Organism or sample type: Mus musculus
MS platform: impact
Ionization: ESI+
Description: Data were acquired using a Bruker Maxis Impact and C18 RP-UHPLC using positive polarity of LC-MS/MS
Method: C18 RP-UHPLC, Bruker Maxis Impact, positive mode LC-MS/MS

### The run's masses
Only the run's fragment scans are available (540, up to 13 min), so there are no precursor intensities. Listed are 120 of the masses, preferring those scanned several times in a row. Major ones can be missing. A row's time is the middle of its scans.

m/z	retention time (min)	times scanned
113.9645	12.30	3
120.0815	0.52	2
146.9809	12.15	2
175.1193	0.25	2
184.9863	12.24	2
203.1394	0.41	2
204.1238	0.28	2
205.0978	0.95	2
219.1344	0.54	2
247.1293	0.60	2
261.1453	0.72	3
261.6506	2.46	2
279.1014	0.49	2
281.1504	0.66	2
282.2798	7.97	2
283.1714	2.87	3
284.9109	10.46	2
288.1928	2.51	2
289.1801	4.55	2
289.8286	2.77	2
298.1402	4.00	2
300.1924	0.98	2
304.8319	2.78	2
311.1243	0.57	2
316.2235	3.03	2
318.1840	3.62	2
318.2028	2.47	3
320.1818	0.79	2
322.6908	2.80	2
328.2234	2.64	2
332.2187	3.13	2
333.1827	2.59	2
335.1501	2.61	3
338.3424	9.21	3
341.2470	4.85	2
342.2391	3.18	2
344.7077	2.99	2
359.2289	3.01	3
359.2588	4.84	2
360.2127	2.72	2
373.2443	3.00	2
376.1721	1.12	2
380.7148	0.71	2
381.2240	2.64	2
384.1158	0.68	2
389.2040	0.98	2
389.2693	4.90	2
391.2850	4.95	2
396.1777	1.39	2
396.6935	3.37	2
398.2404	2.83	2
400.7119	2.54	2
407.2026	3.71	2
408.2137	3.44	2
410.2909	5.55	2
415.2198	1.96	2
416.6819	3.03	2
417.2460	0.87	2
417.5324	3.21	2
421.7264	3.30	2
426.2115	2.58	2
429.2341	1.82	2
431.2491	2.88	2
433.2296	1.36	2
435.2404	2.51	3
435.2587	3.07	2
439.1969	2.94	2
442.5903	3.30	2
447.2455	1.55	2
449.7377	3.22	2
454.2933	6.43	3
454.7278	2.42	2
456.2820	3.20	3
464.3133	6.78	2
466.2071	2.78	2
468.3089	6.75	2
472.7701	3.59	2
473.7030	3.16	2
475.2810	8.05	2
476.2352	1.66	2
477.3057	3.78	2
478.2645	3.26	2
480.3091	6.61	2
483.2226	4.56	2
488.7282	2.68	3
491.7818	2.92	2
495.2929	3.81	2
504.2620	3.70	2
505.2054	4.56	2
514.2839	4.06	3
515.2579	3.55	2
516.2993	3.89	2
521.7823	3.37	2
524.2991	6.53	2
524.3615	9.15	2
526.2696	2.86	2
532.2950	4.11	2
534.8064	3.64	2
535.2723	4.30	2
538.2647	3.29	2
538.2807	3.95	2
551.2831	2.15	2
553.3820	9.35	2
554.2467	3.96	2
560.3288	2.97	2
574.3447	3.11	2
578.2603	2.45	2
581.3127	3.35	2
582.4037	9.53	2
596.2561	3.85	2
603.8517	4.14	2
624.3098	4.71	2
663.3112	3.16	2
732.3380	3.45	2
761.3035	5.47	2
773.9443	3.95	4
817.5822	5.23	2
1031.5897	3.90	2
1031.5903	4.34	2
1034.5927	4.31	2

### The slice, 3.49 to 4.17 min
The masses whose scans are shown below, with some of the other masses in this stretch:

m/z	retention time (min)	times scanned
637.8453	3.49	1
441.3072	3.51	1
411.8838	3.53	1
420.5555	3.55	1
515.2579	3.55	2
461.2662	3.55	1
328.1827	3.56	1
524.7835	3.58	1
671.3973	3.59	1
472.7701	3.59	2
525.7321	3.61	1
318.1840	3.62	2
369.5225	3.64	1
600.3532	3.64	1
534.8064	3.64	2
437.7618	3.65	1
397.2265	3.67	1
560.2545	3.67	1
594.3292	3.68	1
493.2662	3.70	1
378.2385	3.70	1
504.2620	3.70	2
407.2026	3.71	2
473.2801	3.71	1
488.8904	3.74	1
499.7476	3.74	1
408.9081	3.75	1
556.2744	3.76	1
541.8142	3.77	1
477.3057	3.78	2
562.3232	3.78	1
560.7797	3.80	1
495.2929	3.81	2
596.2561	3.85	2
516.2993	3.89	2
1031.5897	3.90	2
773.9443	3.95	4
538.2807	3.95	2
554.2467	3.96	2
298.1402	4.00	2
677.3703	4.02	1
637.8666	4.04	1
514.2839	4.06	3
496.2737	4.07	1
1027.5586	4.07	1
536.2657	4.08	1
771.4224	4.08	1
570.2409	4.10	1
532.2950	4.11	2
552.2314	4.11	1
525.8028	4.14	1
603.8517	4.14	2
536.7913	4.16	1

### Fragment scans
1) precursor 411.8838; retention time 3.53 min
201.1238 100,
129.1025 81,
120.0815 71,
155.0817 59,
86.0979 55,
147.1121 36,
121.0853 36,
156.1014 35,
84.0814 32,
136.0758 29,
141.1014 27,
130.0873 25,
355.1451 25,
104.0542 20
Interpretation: Fragments with one fitting formula: 155.0817 C7H11N2O2+, 84.0814 C5H10N+.

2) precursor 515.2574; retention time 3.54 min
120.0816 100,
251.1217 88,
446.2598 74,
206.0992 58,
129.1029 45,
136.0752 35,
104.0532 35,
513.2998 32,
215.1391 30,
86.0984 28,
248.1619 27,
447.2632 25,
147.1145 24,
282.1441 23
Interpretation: No annotation.

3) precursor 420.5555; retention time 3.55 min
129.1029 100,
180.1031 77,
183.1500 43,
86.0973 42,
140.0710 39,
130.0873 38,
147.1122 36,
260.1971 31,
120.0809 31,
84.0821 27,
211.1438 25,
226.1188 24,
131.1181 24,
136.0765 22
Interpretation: Fragments with one fitting formula: 140.0710 C7H10NO2+, 131.1181 C6H15N2O+.

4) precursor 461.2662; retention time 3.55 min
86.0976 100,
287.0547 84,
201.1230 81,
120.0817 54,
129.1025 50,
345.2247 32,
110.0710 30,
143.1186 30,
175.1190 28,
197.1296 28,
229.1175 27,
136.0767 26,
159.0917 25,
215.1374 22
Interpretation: Ion formula probably C25H37N2O6+. May be an in-source fragment.
Peaks:
  86.0976 = C5H12N+
  143.1186 = C7H15N2O+
  159.0917 = C10H11N2+
  197.1296 = C10H17N2O2+
  201.1230 = C9H17N2O3+

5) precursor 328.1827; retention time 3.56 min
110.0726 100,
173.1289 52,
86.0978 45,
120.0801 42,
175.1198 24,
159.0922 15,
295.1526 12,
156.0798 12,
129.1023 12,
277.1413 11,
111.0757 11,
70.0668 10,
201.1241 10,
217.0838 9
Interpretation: Not annotated.

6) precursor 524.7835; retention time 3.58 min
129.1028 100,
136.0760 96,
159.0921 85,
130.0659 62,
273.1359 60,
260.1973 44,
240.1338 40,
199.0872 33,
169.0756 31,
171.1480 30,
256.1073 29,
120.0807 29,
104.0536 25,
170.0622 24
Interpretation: Fragments with one fitting formula: 159.0921 C10H11N2+, 130.0659 C9H8N+.

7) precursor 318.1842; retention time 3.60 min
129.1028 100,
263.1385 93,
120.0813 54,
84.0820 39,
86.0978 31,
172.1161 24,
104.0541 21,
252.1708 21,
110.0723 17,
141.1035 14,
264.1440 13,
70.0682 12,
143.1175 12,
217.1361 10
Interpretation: Not annotated.

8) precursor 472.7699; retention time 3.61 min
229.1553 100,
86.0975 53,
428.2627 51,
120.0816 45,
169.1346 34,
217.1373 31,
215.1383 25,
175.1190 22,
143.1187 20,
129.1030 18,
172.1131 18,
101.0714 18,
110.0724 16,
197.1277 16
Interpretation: Fragments with one fitting formula: 172.1131 C12H14N+, 169.1346 C9H17N2O+, 143.1187 C7H15N2O+, 101.0714 C4H9N2O+.

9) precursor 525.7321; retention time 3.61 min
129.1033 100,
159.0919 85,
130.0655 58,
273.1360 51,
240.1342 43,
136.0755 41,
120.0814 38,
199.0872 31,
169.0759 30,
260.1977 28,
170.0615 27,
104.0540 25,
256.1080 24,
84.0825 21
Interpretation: Fragments with one fitting formula: 159.0919 C10H11N2+, 130.0655 C9H8N+.

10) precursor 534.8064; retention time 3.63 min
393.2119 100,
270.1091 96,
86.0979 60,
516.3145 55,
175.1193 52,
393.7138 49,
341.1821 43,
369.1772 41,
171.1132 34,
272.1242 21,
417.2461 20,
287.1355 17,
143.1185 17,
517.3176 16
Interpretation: Fragments with one fitting formula: 171.1132 C8H15N2O2+, 143.1185 C7H15N2O+.

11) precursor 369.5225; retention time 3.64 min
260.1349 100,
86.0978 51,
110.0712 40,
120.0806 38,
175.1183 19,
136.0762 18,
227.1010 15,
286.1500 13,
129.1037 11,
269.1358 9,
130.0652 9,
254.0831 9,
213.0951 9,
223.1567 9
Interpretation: Fragments with one fitting formula: 130.0652 C9H8N+, 110.0712 C5H8N3+.

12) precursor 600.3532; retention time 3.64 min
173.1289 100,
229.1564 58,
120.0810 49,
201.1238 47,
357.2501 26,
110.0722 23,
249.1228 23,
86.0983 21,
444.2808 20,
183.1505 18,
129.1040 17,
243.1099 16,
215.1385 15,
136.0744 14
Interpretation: Fragments with one fitting formula: 173.1289 C8H17N2O2+.

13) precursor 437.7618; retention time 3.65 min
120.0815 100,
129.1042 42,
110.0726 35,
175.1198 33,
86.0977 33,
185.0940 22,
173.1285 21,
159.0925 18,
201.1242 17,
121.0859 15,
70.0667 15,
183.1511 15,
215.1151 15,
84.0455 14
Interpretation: Fragments with one fitting formula: 159.0925 C10H11N2+.

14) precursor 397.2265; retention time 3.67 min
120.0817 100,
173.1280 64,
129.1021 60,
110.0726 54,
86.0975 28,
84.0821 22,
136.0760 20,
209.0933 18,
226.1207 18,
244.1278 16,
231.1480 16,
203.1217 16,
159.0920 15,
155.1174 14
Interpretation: Fragments with one fitting formula: 159.0920 C10H11N2+.

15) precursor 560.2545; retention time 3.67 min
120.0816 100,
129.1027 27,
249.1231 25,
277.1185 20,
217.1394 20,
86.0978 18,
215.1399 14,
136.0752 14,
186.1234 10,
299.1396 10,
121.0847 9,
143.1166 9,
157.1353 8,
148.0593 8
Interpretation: Unassigned.

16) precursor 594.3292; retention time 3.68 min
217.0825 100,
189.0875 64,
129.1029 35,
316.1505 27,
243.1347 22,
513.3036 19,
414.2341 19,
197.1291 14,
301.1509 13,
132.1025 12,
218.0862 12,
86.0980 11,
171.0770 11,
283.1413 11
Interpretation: Fragments with one fitting formula: 171.0770 C7H11N2O3+, 132.1025 C6H14NO2+.

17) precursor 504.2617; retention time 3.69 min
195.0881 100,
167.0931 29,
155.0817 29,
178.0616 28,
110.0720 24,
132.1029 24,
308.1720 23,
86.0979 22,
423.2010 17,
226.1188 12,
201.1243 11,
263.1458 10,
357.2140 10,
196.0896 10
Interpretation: Fragments with one fitting formula: 167.0931 C7H11N4O+, 155.0817 C7H11N2O2+, 132.1029 C6H14NO2+.

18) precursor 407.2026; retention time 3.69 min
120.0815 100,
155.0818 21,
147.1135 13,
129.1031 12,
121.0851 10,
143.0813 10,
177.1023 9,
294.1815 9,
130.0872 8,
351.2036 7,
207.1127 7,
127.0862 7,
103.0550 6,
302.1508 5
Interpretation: Fragments with one fitting formula: 155.0818 C7H11N2O2+, 147.1135 C6H15N2O2+, 143.0813 C6H11N2O2+, 130.0872 C6H12NO2+, 103.0550 C8H7+.

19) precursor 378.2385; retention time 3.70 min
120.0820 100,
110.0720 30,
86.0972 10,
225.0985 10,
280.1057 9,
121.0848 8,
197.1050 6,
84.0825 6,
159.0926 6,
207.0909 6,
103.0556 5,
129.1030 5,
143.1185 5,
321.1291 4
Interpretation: C20H32N3O4+; most likely C20H31N3O4 as [M+H]+. No structure assigned.
Peaks:
  86.0972 = C5H12N+
  110.0720 = C5H8N3+
  143.1185 = C7H15N2O+
  159.0926 = C10H11N2+
Chance of each structure for C20H31N3O4 [M+H]+:
  Phe-Val-Ile, CCC(C)C(NC(=O)C(NC(=O)C(N)Cc1ccccc1)C(C)C)C(=O)O: 0.23
  Phe-Val-Leu, CC(C)CC(NC(=O)C(NC(=O)C(N)Cc1ccccc1)C(C)C)C(=O)O: 0.08
  Phe-Ile-Val, CCC(C)C(NC(=O)C(N)Cc1ccccc1)C(=O)NC(C(=O)O)C(C)C: 0.07
  Phe-Leu-Val, CC(C)CC(NC(=O)C(N)Cc1ccccc1)C(=O)NC(C(=O)O)C(C)C: 0.05
  not listed: 0.57

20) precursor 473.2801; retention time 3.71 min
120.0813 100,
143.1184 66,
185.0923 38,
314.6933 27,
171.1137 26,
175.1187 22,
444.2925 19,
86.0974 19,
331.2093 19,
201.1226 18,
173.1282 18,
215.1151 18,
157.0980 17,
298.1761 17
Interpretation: C22H41N4O5S+; most likely C22H40N4O5S as [M+H]+. No structure assigned. This scan alone may not settle the call.
Peaks:
  86.0974 = C5H12N+
  143.1184 = C7H15N2O+
  157.0980 = C7H13N2O2+
  171.1137 = C8H15N2O2+
  173.1282 = C8H17N2O2+
  175.1187 = C6H15N4O2+
  185.0923 = C8H13N2O3+
  215.1151 = C8H15N4O3+

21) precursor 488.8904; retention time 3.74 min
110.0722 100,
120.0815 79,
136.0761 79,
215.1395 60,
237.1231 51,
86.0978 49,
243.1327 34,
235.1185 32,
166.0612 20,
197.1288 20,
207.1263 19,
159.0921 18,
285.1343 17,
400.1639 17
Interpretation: Fragments with one fitting formula: 159.0921 C10H11N2+.

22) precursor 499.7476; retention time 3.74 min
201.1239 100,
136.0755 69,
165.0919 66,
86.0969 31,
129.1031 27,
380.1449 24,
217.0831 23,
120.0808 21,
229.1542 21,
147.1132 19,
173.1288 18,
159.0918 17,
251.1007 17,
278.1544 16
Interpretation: Fragments with one fitting formula: 173.1288 C8H17N2O2+, 165.0919 C10H13O2+, 159.0918 C10H11N2+, 147.1132 C6H15N2O2+, 86.0969 C5H12N+.

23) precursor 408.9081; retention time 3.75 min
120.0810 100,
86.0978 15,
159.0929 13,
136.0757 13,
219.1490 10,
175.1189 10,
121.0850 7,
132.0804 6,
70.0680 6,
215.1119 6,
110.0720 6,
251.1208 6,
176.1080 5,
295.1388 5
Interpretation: Fragments with one fitting formula: 110.0720 C5H8N3+.

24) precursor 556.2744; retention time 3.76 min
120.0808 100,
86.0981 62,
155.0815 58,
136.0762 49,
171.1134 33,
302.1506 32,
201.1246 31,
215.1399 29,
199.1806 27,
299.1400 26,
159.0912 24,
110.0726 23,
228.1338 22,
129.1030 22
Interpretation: Ion formula probably C23H38N7O9+. The call may need more than this one scan.
Peaks:
  155.0815 = C7H11N2O2+
  159.0912 = C10H11N2+
  171.1134 = C8H15N2O2+
  199.1806 = C11H23N2O+
  201.1246 = C9H17N2O3+
  215.1399 = C10H19N2O3+
  228.1338 = C8H16N6O2+•
  299.1400 = C17H19N2O3+
  302.1506 = C16H20N3O3+

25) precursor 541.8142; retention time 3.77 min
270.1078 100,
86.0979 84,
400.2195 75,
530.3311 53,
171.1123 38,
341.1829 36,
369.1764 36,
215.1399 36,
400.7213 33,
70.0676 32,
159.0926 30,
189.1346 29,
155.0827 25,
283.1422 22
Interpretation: Fragments with one fitting formula: 159.0926 C10H11N2+.

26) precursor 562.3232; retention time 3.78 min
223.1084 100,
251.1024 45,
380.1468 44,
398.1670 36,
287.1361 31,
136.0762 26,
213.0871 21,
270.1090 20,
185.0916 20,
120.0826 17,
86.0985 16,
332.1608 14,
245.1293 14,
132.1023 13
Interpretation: C28H44N5O7+; most likely C28H43N5O7 as [M+H]+. No structure assigned. This scan alone may not settle the call.
Peaks:
  132.1023 = C6H14NO2+
  185.0916 = C6H11N5O2+•
  213.0871 = C9H13N2O4+
  223.1084 = C11H15N2O3+
  245.1293 = C14H17N2O2+
  270.1090 = C11H16N3O5+
  287.1361 = C11H19N4O5+
  332.1608 = C17H22N3O4+
  380.1468 = C17H22N3O7+
  398.1670 = C16H24N5O7+

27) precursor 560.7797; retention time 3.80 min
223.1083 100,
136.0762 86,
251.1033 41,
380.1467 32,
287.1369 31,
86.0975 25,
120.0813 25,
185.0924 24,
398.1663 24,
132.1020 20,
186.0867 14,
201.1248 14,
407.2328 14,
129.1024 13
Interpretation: Fragments with one fitting formula: 132.1020 C6H14NO2+.

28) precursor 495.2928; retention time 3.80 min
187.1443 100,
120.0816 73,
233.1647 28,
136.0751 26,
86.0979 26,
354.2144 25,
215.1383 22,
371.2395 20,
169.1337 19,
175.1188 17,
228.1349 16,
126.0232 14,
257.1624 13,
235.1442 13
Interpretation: Fragments with one fitting formula: 169.1337 C9H17N2O+.

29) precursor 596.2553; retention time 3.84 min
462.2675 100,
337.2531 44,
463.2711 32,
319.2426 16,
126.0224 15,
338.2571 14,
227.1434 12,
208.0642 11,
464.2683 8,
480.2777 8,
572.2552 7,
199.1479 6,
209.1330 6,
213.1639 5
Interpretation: Tentatively 3-Sulfocholyltaurine, CC(CCC(=O)NCCS(=O)(=O)O)C1CCC2C3C(O)CC4CC(OS(=O)(=O)O)CCC4(C)C3CC(O)C12C or a related isomer (C26H45NO10S2, [M+H]+). Class: Steroids and steroid derivatives.
Peaks:
  126.0224 = C2H8NO3S+
  199.1479 = C15H19+
  208.0642 = C7H14NO4S+
  209.1330 = C16H17+
  213.1639 = C16H21+
  227.1434 = C16H19O+
  319.2426 = C24H31+
  337.2531 = C24H33O+
  464.2683 = C22H42NO7S+
Chance of each structure for C26H45NO10S2 [M+H]+:
  3-Sulfocholyltaurine, CC(CCC(=O)NCCS(=O)(=O)O)C1CCC2C3C(O)CC4CC(OS(=O)(=O)O)CCC4(C)C3CC(O)C12C: 0.40
  CC(CCC(=O)NCCS(=O)(=O)O)C1CCC2C3C(OS(=O)(=O)O)CC4CC(O)CCC4(C)C3CC(O)C12C: 0.13
  CC(CCC(=O)NCCS(=O)(=O)O)C1CCC2C3C(OS(=O)(=O)O)C(O)C4CC(O)CCC4(C)C3CCC12C: 0.06
  not listed: 0.41

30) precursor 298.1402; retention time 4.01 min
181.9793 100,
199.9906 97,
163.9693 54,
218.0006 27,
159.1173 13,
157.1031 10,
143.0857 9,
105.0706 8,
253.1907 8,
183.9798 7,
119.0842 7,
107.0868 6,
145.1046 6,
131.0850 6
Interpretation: Fragments with one fitting formula: 159.1173 C12H15+, 143.0857 C11H11+, 105.0706 C8H9+.

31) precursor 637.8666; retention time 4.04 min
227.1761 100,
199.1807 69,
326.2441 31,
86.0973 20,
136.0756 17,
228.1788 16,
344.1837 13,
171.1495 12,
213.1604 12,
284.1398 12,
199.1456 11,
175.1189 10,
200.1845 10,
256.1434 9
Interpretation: Fragments with one fitting formula: 171.1495 C9H19N2O+.

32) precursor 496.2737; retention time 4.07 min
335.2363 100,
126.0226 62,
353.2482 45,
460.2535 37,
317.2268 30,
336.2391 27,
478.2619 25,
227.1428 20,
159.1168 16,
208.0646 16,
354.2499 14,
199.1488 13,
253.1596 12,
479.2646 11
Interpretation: C26H42NO6S+; most likely C26H41NO6S as [M+H]+. No structure assigned.
Peaks:
  126.0226 = C2H8NO3S+
  159.1168 = C12H15+
  199.1488 = C15H19+
  208.0646 = C7H14NO4S+
  227.1428 = C16H19O+
  253.1596 = C18H21O+
  317.2268 = C24H29+
  353.2482 = C24H33O2+
  460.2535 = C26H38NO4S+
  478.2619 = C26H40NO5S+
Chance of each structure for C26H41NO6S [M+H]+:
  CC(CCC(=O)NCCS(=O)(=O)O)C1CCC2C3C(O)CC4=CC(=O)CCC4(C)C3CCC12C: 0.17
  CC(CCC(=O)NCCS(=O)(=O)O)C1CCC2C3CCC4CC(=O)CCC4(C)C3=CC(O)C12C (in silico): 0.04
  not listed: 0.79

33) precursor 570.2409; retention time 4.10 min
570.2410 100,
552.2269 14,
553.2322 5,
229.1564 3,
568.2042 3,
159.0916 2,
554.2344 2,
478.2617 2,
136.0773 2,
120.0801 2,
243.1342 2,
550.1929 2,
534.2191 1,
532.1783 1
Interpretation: Losses from the precursor: 2 H2O to 534.2191. Fragments with one fitting formula: 159.0916 C10H11N2+.

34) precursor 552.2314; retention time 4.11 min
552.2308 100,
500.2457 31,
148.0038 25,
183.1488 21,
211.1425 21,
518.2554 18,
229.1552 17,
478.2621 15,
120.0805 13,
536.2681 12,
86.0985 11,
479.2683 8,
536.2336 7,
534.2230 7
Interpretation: Ion formula probably C24H34N5O10+. The call may need more than this one scan.
Peaks:
  183.1488 = C10H19N2O+
  211.1425 = C9H17N5O+•
  229.1552 = C11H21N2O3+
  534.2230 = C24H32N5O9+
  552.2308 = precursor
Chance of each structure for C24H33N5O10 [M+H]+:
  CC(NC(=O)C(N)CC(=O)O)C(=O)NC(Cc1ccc(O)cc1)C(=O)N1CCCC1C(=O)NC(CO)C(=O)O: 0.39
  not listed: 0.61

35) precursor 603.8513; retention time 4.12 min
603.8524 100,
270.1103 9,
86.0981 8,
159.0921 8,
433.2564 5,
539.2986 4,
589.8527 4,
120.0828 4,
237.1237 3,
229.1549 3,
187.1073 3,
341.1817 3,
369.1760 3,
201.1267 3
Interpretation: Fragments with one fitting formula: 159.0921 C10H11N2+.

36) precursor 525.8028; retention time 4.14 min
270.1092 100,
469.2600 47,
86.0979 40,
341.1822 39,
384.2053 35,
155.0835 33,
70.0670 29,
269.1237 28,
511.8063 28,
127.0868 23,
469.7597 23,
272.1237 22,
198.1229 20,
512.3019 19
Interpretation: Fragments with one fitting formula: 127.0868 C6H11N2O+.

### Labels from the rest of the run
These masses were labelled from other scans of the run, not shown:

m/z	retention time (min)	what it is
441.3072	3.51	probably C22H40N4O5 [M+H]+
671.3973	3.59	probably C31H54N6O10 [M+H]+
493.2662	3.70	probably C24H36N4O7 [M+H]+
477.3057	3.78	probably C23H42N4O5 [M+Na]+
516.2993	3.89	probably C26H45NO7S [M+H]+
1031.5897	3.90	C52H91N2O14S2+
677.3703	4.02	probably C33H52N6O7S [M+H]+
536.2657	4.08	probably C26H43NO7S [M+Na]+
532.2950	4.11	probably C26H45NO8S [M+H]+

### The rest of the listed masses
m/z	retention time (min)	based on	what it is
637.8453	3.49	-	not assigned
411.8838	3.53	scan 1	not assigned
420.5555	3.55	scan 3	not assigned
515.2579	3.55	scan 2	not assigned
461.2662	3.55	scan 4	tentatively C25H37N2O6+
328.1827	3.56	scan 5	not assigned
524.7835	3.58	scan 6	not assigned
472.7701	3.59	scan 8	not assigned
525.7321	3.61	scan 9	not assigned
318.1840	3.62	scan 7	not assigned
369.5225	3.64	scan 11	not assigned
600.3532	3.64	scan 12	not assigned
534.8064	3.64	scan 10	not assigned
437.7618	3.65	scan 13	not assigned
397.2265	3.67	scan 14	not assigned
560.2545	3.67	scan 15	not assigned
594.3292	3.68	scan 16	not assigned
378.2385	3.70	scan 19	probably C20H31N3O4 [M+H]+
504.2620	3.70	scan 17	not assigned
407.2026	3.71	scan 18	not assigned
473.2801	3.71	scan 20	probably C22H40N4O5S [M+H]+
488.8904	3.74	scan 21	not assigned
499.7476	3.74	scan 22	not assigned
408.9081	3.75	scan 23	not assigned
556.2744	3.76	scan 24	tentatively C23H38N7O9+
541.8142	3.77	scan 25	not assigned
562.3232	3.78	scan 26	probably C28H43N5O7 [M+H]+
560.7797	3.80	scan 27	not assigned
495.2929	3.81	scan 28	not assigned
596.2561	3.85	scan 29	tentatively 3-Sulfocholyltaurine or an isomer, C26H45NO10S2 [M+H]+
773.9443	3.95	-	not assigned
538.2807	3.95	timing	probably [M+Na]+ of the molecule that gives 516.2993 (C26H45NO7S)
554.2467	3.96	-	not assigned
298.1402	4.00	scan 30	not assigned
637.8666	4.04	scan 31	not assigned
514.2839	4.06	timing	probably [M+H-H2O]+ of the molecule that gives 532.2950 (C26H45NO8S)
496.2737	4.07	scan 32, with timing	probably [M+H-2H2O]+ of the molecule that gives 532.2950 (C26H45NO8S)
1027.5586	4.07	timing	probably [2M+H]+ of the molecule that gives 536.2657 (C26H43NO7S)
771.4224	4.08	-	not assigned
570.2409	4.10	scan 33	not assigned
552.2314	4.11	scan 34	tentatively C24H34N5O10+
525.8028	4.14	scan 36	not assigned
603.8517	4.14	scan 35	not assigned
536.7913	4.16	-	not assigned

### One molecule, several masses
- At 3.89 min, 2 masses probably come from one molecule, C26H45NO7S: 516.2993 [M+H]+ and 538.2807 [M+Na]+.
- At 4.08 min, 2 masses probably come from one molecule, C26H43NO7S: 536.2657 [M+Na]+ and 1027.5586 [2M+H]+.
- At 4.11 min, 3 masses probably come from one molecule, C26H45NO8S: 532.2950 [M+H]+, 514.2839 [M+H-H2O]+ and 496.2737 [M+H-2H2O]+.